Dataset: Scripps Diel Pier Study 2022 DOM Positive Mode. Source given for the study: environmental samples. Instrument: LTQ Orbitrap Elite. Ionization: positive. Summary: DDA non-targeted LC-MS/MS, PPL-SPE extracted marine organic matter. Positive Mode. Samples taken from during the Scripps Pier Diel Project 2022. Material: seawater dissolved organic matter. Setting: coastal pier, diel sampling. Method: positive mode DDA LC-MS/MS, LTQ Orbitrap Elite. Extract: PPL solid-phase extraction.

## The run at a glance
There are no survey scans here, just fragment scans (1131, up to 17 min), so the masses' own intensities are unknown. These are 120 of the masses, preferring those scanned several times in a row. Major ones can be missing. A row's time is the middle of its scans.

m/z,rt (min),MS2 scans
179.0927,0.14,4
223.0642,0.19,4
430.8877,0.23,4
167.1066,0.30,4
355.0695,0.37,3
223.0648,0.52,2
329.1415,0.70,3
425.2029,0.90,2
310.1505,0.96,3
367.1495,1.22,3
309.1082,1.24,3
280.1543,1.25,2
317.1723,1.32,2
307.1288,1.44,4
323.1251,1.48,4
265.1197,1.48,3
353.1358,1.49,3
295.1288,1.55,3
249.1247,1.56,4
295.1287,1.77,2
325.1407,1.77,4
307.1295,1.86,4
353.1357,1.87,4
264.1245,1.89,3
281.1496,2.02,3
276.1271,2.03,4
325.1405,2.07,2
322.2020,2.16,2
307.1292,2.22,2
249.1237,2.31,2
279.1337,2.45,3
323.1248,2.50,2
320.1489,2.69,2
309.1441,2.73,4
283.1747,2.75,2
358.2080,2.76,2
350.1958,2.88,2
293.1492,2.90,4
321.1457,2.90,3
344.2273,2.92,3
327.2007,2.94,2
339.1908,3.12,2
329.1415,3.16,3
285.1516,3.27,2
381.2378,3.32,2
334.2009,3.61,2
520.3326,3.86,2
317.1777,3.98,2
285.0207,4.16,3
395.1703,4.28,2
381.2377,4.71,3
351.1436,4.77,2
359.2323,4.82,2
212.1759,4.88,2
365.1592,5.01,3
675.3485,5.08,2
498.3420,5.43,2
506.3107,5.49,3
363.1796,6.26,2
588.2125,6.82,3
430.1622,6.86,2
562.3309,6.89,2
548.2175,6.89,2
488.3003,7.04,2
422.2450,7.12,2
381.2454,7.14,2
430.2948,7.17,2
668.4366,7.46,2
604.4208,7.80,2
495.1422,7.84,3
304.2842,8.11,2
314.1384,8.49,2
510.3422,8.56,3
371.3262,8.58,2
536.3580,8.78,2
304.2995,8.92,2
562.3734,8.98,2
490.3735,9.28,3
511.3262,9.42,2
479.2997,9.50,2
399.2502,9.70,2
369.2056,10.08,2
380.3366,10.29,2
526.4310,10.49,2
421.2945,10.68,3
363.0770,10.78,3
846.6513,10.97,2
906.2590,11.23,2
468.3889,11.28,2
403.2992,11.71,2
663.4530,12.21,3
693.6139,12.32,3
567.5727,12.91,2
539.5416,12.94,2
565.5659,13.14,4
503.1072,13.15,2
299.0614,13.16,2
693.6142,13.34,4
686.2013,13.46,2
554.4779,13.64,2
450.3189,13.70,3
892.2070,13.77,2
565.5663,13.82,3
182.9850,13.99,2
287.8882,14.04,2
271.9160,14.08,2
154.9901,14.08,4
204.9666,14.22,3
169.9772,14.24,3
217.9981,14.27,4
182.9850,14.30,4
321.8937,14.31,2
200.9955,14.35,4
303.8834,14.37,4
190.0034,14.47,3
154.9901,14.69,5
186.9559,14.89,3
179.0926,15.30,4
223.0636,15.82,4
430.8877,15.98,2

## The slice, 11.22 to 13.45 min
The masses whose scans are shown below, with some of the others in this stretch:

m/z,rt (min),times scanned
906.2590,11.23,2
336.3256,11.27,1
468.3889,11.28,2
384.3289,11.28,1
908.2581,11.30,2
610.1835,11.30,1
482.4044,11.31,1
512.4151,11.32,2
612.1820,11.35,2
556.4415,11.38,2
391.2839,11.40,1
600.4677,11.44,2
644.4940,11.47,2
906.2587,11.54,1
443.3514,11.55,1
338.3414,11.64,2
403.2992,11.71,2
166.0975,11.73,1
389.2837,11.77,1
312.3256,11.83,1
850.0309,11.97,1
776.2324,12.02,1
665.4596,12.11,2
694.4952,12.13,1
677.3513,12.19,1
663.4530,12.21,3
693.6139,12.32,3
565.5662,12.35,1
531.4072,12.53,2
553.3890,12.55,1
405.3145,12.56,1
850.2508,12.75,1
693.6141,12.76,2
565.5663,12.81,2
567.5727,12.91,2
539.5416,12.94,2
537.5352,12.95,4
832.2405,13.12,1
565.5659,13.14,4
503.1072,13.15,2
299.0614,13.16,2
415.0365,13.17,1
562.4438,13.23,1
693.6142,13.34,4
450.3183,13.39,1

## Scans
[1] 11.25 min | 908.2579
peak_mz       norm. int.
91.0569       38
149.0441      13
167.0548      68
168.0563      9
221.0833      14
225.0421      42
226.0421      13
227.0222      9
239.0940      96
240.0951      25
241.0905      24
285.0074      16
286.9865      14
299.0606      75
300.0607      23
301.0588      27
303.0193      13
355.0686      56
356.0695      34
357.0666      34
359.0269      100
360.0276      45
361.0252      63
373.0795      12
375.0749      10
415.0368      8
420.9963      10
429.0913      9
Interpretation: Likely siloxane background ion. (p = 0.95)

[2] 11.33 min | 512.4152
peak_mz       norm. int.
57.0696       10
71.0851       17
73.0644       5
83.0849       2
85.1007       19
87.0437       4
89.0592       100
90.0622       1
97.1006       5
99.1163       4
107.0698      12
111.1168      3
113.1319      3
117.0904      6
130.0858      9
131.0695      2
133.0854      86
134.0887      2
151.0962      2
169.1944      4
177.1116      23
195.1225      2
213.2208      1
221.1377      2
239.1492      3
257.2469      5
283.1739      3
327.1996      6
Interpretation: Composition C26H58NO8+; not identified further. (p = 0.99). Class: Organooxygen compounds.
Fragment ions: 57.0696 C4H9+ | 71.0851 C5H11+ | 73.0644 C4H9O+ | 85.1007 C6H13+ | 89.0592 C4H9O2+ | 97.1006 C7H13+ | 99.1163 C7H15+ | 107.0698 C4H11O3+ | 117.0904 C6H13O2+ | 133.0854 C6H13O3+ | 177.1116 C8H17O4+ | 257.2469 C16H33O2+ | 327.1996 C14H31O8+

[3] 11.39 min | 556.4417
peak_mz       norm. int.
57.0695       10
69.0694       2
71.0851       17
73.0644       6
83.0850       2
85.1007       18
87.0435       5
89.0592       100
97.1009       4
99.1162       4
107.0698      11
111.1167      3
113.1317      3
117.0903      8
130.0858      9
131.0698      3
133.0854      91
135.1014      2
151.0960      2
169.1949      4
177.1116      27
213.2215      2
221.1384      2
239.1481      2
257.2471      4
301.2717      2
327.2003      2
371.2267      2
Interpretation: Composition C28H62NO9+; not identified further. (p = 1.00). Class: Organooxygen compounds.
Fragment ions: 57.0695 C4H9+ | 71.0851 C5H11+ | 73.0644 C4H9O+ | 85.1007 C6H13+ | 87.0435 C4H7O2+ | 89.0592 C4H9O2+ | 97.1009 C7H13+ | 107.0698 C4H11O3+ | 117.0903 C6H13O2+ | 133.0854 C6H13O3+ | 177.1116 C8H17O4+ | 257.2471 C16H33O2+

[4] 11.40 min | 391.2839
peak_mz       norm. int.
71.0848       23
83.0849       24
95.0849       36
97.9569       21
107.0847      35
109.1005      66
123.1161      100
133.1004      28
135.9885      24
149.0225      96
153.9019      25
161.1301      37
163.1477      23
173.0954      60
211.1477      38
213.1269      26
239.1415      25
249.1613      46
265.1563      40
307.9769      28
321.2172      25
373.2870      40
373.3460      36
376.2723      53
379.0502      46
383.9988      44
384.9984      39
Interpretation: Composition C24H39O4+; not identified further. (p = 0.97).
Candidates, with the chance of each: CC1=CC2CC(C)=C(CCC3(C)CCC(C(C)C(=O)O)OO3)C(C)(C)C2CC1 as [M+H]+, p=0.14 | Tasnemoxide A, CC1=C(CCC(C)(O)C=CCC2(C)CCC(C(C)C(=O)O)OO2)C(C)(C)CCC1 as [M+H-H2O]+, p=0.04 | none of these, p=0.82
Fragment ions: 71.0848 C5H11+ | 83.0849 C6H11+ | 95.0849 C7H11+ | 107.0847 C8H11+ | 109.1005 C8H13+ | 123.1161 C9H15+ | 133.1004 C10H13+ | 149.0225 C8H5O3+ | 163.1477 C12H19+ | 173.0954 C12H13O+ | 211.1477 C16H19+ | 213.1269 C15H17O+

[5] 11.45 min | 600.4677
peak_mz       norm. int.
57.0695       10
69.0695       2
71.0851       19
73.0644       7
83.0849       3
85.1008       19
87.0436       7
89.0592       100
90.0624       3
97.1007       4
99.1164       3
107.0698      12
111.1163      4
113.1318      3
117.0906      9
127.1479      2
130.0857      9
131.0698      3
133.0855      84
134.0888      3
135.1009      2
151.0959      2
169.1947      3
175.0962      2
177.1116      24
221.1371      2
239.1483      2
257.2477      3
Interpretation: Composition C30H66NO10+; not identified further. (p = 1.00). Class: Organooxygen compounds.
Fragment ions: 57.0695 C4H9+ | 71.0851 C5H11+ | 73.0644 C4H9O+ | 85.1008 C6H13+ | 87.0436 C4H7O2+ | 89.0592 C4H9O2+ | 97.1007 C7H13+ | 107.0698 C4H11O3+ | 117.0906 C6H13O2+ | 133.0855 C6H13O3+ | 177.1116 C8H17O4+

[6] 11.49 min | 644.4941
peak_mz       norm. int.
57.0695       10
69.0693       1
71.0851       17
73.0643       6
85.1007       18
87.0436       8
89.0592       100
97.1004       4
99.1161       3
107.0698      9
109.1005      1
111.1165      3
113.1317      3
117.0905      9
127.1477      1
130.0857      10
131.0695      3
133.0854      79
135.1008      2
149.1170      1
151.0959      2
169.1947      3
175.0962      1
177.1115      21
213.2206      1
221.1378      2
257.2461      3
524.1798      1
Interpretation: Likely formula C32H66O11 ([M+NH4]+, ion C32H70NO11+). (p = 0.98). Class: Organooxygen compounds.
Candidates for C32H66O11 [M+NH4]+, with the chance of each: CCCCCCCCCCCCOCCOCCOCCOCCOCCOCCOCCOCCOCCOCCO, p=0.53 | none of these, p=0.47
Fragment ions: 57.0695 C4H9+ | 71.0851 C5H11+ | 73.0643 C4H9O+ | 85.1007 C6H13+ | 87.0436 C4H7O2+ | 89.0592 C4H9O2+ | 107.0698 C4H11O3+ | 117.0905 C6H13O2+ | 133.0854 C6H13O3+ | 177.1115 C8H17O4+

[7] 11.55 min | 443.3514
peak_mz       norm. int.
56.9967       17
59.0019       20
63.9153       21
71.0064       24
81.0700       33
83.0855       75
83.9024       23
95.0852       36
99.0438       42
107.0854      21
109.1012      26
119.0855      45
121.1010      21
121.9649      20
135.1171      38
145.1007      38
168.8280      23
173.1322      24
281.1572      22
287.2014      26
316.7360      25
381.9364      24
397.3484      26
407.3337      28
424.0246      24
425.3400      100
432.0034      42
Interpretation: Composition C29H47O3+; not identified further. (p = 1.00).
Fragment ions: 56.9967 C2HO2+ | 81.0700 C6H9+ | 83.0855 C6H11+ | 95.0852 C7H11+ | 99.0438 C5H7O2+ | 107.0854 C8H11+ | 109.1012 C8H13+ | 119.0855 C9H11+ | 121.1010 C9H13+ | 135.1171 C10H15+ | 145.1007 C11H13+ | 173.1322 C13H17+ | 425.3400 C29H45O2+

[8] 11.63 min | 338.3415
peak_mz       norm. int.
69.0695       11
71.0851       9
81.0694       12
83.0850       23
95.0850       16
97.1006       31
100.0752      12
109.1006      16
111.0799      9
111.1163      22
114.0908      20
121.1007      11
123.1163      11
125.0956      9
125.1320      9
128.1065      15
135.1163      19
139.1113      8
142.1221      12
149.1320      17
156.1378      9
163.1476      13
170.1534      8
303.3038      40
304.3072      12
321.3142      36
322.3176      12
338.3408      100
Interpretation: Likely formula C22H43NO ([M+H]+, ion C22H44NO+). (p = 0.99). Class: Fatty Acyls.
Fragment ions: 69.0695 C5H9+ | 71.0851 C5H11+ | 81.0694 C6H9+ | 83.0850 C6H11+ | 95.0850 C7H11+ | 97.1006 C7H13+ | 100.0752 C5H10NO+ | 109.1006 C8H13+ | 111.0799 C7H11O+ | 111.1163 C8H15+ | 114.0908 C6H12NO+ | 121.1007 C9H13+ | 123.1163 C9H15+ | 125.0956 C8H13O+ | 125.1320 C9H17+ | 128.1065 C7H14NO+ | 135.1163 C10H15+ | 139.1113 C9H15O+ | 142.1221 C8H16NO+ | 149.1320 C11H17+ | 156.1378 C9H18NO+ | 163.1476 C12H19+ | 170.1534 C10H20NO+ | 303.3038 C22H39+ | 321.3142 C22H41O+ | 338.3408 C22H44NO+ (precursor)

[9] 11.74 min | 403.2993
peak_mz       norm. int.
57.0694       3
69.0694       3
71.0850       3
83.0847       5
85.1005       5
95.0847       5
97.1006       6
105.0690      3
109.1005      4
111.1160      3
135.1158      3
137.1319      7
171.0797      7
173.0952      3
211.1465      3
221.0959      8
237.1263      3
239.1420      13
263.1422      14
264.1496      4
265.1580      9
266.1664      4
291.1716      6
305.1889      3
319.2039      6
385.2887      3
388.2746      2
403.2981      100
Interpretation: The ion is best explained as C29H39O+.
Fragment ions: 57.0694 C4H9+ | 69.0694 C5H9+ | 71.0850 C5H11+ | 83.0847 C6H11+ | 85.1005 C6H13+ | 95.0847 C7H11+ | 97.1006 C7H13+ | 105.0690 C8H9+ | 109.1005 C8H13+ | 111.1160 C8H15+ | 135.1158 C10H15+ | 137.1319 C10H17+ | 171.0797 C12H11O+ | 173.0952 C12H13O+ | 211.1465 C16H19+ | 221.0959 C16H13O+ | 237.1263 C17H17O+ | 239.1420 C17H19O+ | 263.1422 C19H19O+ | 264.1496 C19H20O+• | 265.1580 C19H21O+ | 266.1664 C19H22O+• | 305.1889 C22H25O+ | 319.2039 C23H27O+ | 388.2746 C28H36O+• | 403.2981 C29H39O+ (precursor)

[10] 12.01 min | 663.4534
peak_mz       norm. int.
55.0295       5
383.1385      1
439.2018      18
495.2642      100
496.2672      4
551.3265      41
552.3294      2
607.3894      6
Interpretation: Neutral formula C42H63O4P ([M+H]+); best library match Tris(2,4-di-tert-butylphenyl)phosphate, SMILES CC(C)(C)c1ccc(OP(=O)(Oc2ccc(C(C)(C)C)cc2C(C)(C)C)Oc2ccc(C(C)(C)C)cc2C(C)(C)C)c(C(C)(C)C)c1. Class: Organic acids and derivatives / Organic phosphoric acids and derivatives.
Fragment ions: 383.1385 C22H24O4P+ | 439.2018 C26H32O4P+ | 495.2642 C30H40O4P+ | 551.3265 C34H48O4P+ | 607.3894 C38H56O4P+

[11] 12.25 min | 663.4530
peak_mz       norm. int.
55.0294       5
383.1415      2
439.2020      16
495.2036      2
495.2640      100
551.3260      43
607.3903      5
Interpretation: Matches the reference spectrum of Tris(2,4-di-tert-butylphenyl)phosphate. Formula C42H63O4P, ion [M+H]+, structure c1cc(C(C)(C)C)cc(C(C)(C)C)c1OP(=O)(Oc1ccc(C(C)(C)C)cc1C(C)(C)C)Oc1ccc(C(C)(C)C)cc1C(C)(C)C. Belongs to Organic acids and derivatives / Organic phosphoric acids and derivatives.
Fragment ions: 439.2020 C26H32O4P+ | 495.2640 C30H40O4P+ | 551.3260 C34H48O4P+ | 607.3903 C38H56O4P+

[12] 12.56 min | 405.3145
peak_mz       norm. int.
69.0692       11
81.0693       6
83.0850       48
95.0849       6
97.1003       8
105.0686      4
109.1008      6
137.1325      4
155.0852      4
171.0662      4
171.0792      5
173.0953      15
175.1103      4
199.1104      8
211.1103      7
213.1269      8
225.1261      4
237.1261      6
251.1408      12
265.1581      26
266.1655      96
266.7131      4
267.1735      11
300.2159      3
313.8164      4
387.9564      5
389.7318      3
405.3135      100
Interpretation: Likely formula C29H40O ([M+H]+, ion C29H41O+). (p = 0.76).
Candidates for C29H40O [M+H]+, with the chance of each: CCC(C=CC(C)C1CC=C2C3=C(CCC21C)C1(C)CCC(=O)C=C1C=C3)C(C)C (in silico), p=0.14 | none of these, p=0.86
Fragment ions: 69.0692 C5H9+ | 81.0693 C6H9+ | 83.0850 C6H11+ | 95.0849 C7H11+ | 97.1003 C7H13+ | 105.0686 C8H9+ | 109.1008 C8H13+ | 171.0792 C12H11O+ | 173.0953 C12H13O+ | 175.1103 C12H15O+ | 199.1104 C14H15O+ | 211.1103 C15H15O+ | 213.1269 C15H17O+ | 225.1261 C16H17O+ | 237.1261 C17H17O+ | 265.1581 C19H21O+ | 266.1655 C19H22O+• | 267.1735 C19H23O+ | 405.3135 C29H41O+ (precursor)

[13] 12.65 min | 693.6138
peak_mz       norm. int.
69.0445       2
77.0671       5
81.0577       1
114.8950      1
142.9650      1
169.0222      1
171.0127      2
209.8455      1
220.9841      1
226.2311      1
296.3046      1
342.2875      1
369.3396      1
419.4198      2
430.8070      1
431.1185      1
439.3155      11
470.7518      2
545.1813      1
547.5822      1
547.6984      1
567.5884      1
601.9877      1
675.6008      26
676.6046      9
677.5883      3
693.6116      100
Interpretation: Precursor loses H2O to 675.6008. Small ions: 69.0445 C3H5N2+. Formula: undetermined. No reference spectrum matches.

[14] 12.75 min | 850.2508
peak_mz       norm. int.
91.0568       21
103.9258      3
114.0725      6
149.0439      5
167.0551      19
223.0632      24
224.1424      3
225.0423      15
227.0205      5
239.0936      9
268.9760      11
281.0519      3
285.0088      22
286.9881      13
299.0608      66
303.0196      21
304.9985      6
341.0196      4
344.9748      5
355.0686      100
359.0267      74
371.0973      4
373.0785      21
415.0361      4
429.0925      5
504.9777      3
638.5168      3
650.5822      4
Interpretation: Likely siloxane background ion. (p = 0.95)

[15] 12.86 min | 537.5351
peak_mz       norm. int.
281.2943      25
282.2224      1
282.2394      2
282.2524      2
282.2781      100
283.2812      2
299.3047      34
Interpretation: [M+H]+ of C34H68N2O2; probably N-[2-(hexadecanoylamino)ethyl]hexadecanamide, CCCCCCCCCCCCCCCC(=O)NCCNC(=O)CCCCCCCCCCCCCCC or a near isomer. (p = 0.73). Class: Fatty Acyls.
Fragment ions: 281.2943 C18H37N2+ | 282.2781 C18H36NO+ | 299.3047 C18H39N2O+

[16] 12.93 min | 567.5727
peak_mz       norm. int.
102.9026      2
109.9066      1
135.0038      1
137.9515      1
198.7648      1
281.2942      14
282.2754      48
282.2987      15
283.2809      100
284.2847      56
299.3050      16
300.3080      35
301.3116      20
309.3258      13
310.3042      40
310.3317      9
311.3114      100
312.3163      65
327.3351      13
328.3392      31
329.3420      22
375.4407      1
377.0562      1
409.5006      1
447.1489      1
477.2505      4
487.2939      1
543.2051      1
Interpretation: Composition C36H73N2O2+; not identified further. What was isolated is the M+2 isotope of that ion.

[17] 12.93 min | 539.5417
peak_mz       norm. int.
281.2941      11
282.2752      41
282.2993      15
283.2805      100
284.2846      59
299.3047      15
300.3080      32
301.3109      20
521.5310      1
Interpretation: Best ion formula, uncertain: C34H69N2O2+. What was isolated is the M+2 isotope of that ion.

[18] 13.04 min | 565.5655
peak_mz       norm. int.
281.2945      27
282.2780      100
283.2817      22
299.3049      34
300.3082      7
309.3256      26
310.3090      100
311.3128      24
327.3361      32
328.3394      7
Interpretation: [M+H]+ of C36H72N2O2; probably N-[2-(hexadecanoylamino)ethyl]octadecanamide, CCCCCCCCCCCCCCCCCC(=O)NCCNC(=O)CCCCCCCCCCCCCCC or a near isomer. (p = 0.73). Class: Fatty Acyls.
Fragment ions: 281.2945 C18H37N2+ | 282.2780 C18H36NO+ | 299.3049 C18H39N2O+ | 309.3256 C20H41N2+ | 310.3090 C20H40NO+ | 327.3361 C20H43N2O+

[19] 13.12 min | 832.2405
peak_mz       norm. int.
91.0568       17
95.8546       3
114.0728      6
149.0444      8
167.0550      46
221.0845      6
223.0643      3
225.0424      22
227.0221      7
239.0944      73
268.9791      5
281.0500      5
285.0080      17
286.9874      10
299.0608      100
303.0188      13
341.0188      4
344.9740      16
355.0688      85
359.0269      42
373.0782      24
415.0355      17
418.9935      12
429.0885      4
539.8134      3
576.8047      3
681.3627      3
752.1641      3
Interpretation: Likely siloxane background ion. (p = 0.95)

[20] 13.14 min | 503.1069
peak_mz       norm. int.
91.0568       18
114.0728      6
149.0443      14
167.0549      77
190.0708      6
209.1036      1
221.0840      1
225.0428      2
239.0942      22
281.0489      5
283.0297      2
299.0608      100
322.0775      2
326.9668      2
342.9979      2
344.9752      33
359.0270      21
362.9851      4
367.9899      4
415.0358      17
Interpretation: Likely siloxane background ion. (p = 0.95)

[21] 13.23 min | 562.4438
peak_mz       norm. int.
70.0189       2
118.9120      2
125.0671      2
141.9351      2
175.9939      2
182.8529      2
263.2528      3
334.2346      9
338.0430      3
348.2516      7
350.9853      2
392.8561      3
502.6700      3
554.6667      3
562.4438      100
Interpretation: Composition C32H61NNaO5+; not identified further. A better scan would help confirm this.

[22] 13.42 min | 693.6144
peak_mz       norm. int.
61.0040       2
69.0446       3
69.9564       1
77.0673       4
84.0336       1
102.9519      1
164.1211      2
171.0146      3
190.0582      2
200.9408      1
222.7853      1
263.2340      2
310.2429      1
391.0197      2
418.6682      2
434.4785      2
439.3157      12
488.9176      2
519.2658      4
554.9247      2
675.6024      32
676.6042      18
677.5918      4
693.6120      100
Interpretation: Precursor loses H2O to 675.6024. Small ions: 69.0446 C3H5N2+. Formula: undetermined. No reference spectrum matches.

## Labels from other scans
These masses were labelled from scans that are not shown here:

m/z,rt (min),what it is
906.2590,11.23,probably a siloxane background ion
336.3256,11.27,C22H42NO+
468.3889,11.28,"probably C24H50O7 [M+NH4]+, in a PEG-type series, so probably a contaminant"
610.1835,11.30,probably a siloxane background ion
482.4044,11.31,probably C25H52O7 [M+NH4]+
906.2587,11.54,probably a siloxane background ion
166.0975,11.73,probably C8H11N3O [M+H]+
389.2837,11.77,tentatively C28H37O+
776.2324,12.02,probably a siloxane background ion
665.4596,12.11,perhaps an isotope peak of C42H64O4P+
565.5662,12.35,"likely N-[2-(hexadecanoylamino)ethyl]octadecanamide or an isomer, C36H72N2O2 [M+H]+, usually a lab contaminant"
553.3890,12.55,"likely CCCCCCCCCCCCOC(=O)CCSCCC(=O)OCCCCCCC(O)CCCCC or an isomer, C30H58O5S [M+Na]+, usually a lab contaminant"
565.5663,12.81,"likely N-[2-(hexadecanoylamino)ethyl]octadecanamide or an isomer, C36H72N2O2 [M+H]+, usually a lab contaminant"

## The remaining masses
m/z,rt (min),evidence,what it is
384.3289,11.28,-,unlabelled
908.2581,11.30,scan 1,probably a siloxane background ion
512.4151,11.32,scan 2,"C26H58NO8+, in a PEG-type series, so probably a contaminant"
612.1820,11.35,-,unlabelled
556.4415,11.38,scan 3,"C28H62NO9+, in a PEG-type series, so probably a contaminant"
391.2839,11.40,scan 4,C24H39O4+
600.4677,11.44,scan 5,"C30H66NO10+, in a PEG-type series, so probably a contaminant"
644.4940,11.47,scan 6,"probably C32H66O11 [M+NH4]+, in a PEG-type series, so probably a contaminant"
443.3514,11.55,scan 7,C29H47O3+
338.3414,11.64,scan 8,probably C22H43NO [M+H]+
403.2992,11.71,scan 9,C29H39O+
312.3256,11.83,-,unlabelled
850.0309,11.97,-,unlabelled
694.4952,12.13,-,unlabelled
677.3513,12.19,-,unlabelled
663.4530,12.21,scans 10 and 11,"putatively Tris(2,4-di-tert-butylphenyl)phosphate, C42H63O4P [M+H]+, usually a lab contaminant"
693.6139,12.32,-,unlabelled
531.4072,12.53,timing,"probably [M+H]+ of the molecule that gives 553.3890 (likely CCCCCCCCCCCCOC(=O)CCSCCC(=O)OCCCCCCC(O)CCCCC or an isomer), usually a lab contaminant"
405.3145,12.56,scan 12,probably C29H40O [M+H]+
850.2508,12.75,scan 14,probably a siloxane background ion
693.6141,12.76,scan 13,unlabelled
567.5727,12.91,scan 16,perhaps an isotope peak of C36H73N2O2+
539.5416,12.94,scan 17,perhaps an isotope peak of C34H69N2O2+
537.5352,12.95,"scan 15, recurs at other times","likely N-[2-(hexadecanoylamino)ethyl]hexadecanamide or an isomer, C34H68N2O2 [M+H]+, usually a lab contaminant (perhaps background, or a peak's tail)"
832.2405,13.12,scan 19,probably a siloxane background ion
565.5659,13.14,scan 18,"likely N-[2-(hexadecanoylamino)ethyl]octadecanamide or an isomer, C36H72N2O2 [M+H]+, usually a lab contaminant"
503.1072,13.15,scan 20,probably a siloxane background ion
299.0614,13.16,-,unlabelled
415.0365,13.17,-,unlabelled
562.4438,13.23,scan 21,probably C32H61NNaO5+
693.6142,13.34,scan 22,unlabelled
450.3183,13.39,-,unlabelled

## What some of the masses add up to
- At 12.55 min, 2 masses probably come from one molecule, likely CCCCCCCCCCCCOC(=O)CCSCCC(=O)OCCCCCCC(O)CCCCC or an isomer (C30H58O5S), usually a lab contaminant: 553.3890 [M+Na]+ and 531.4072 [M+H]+.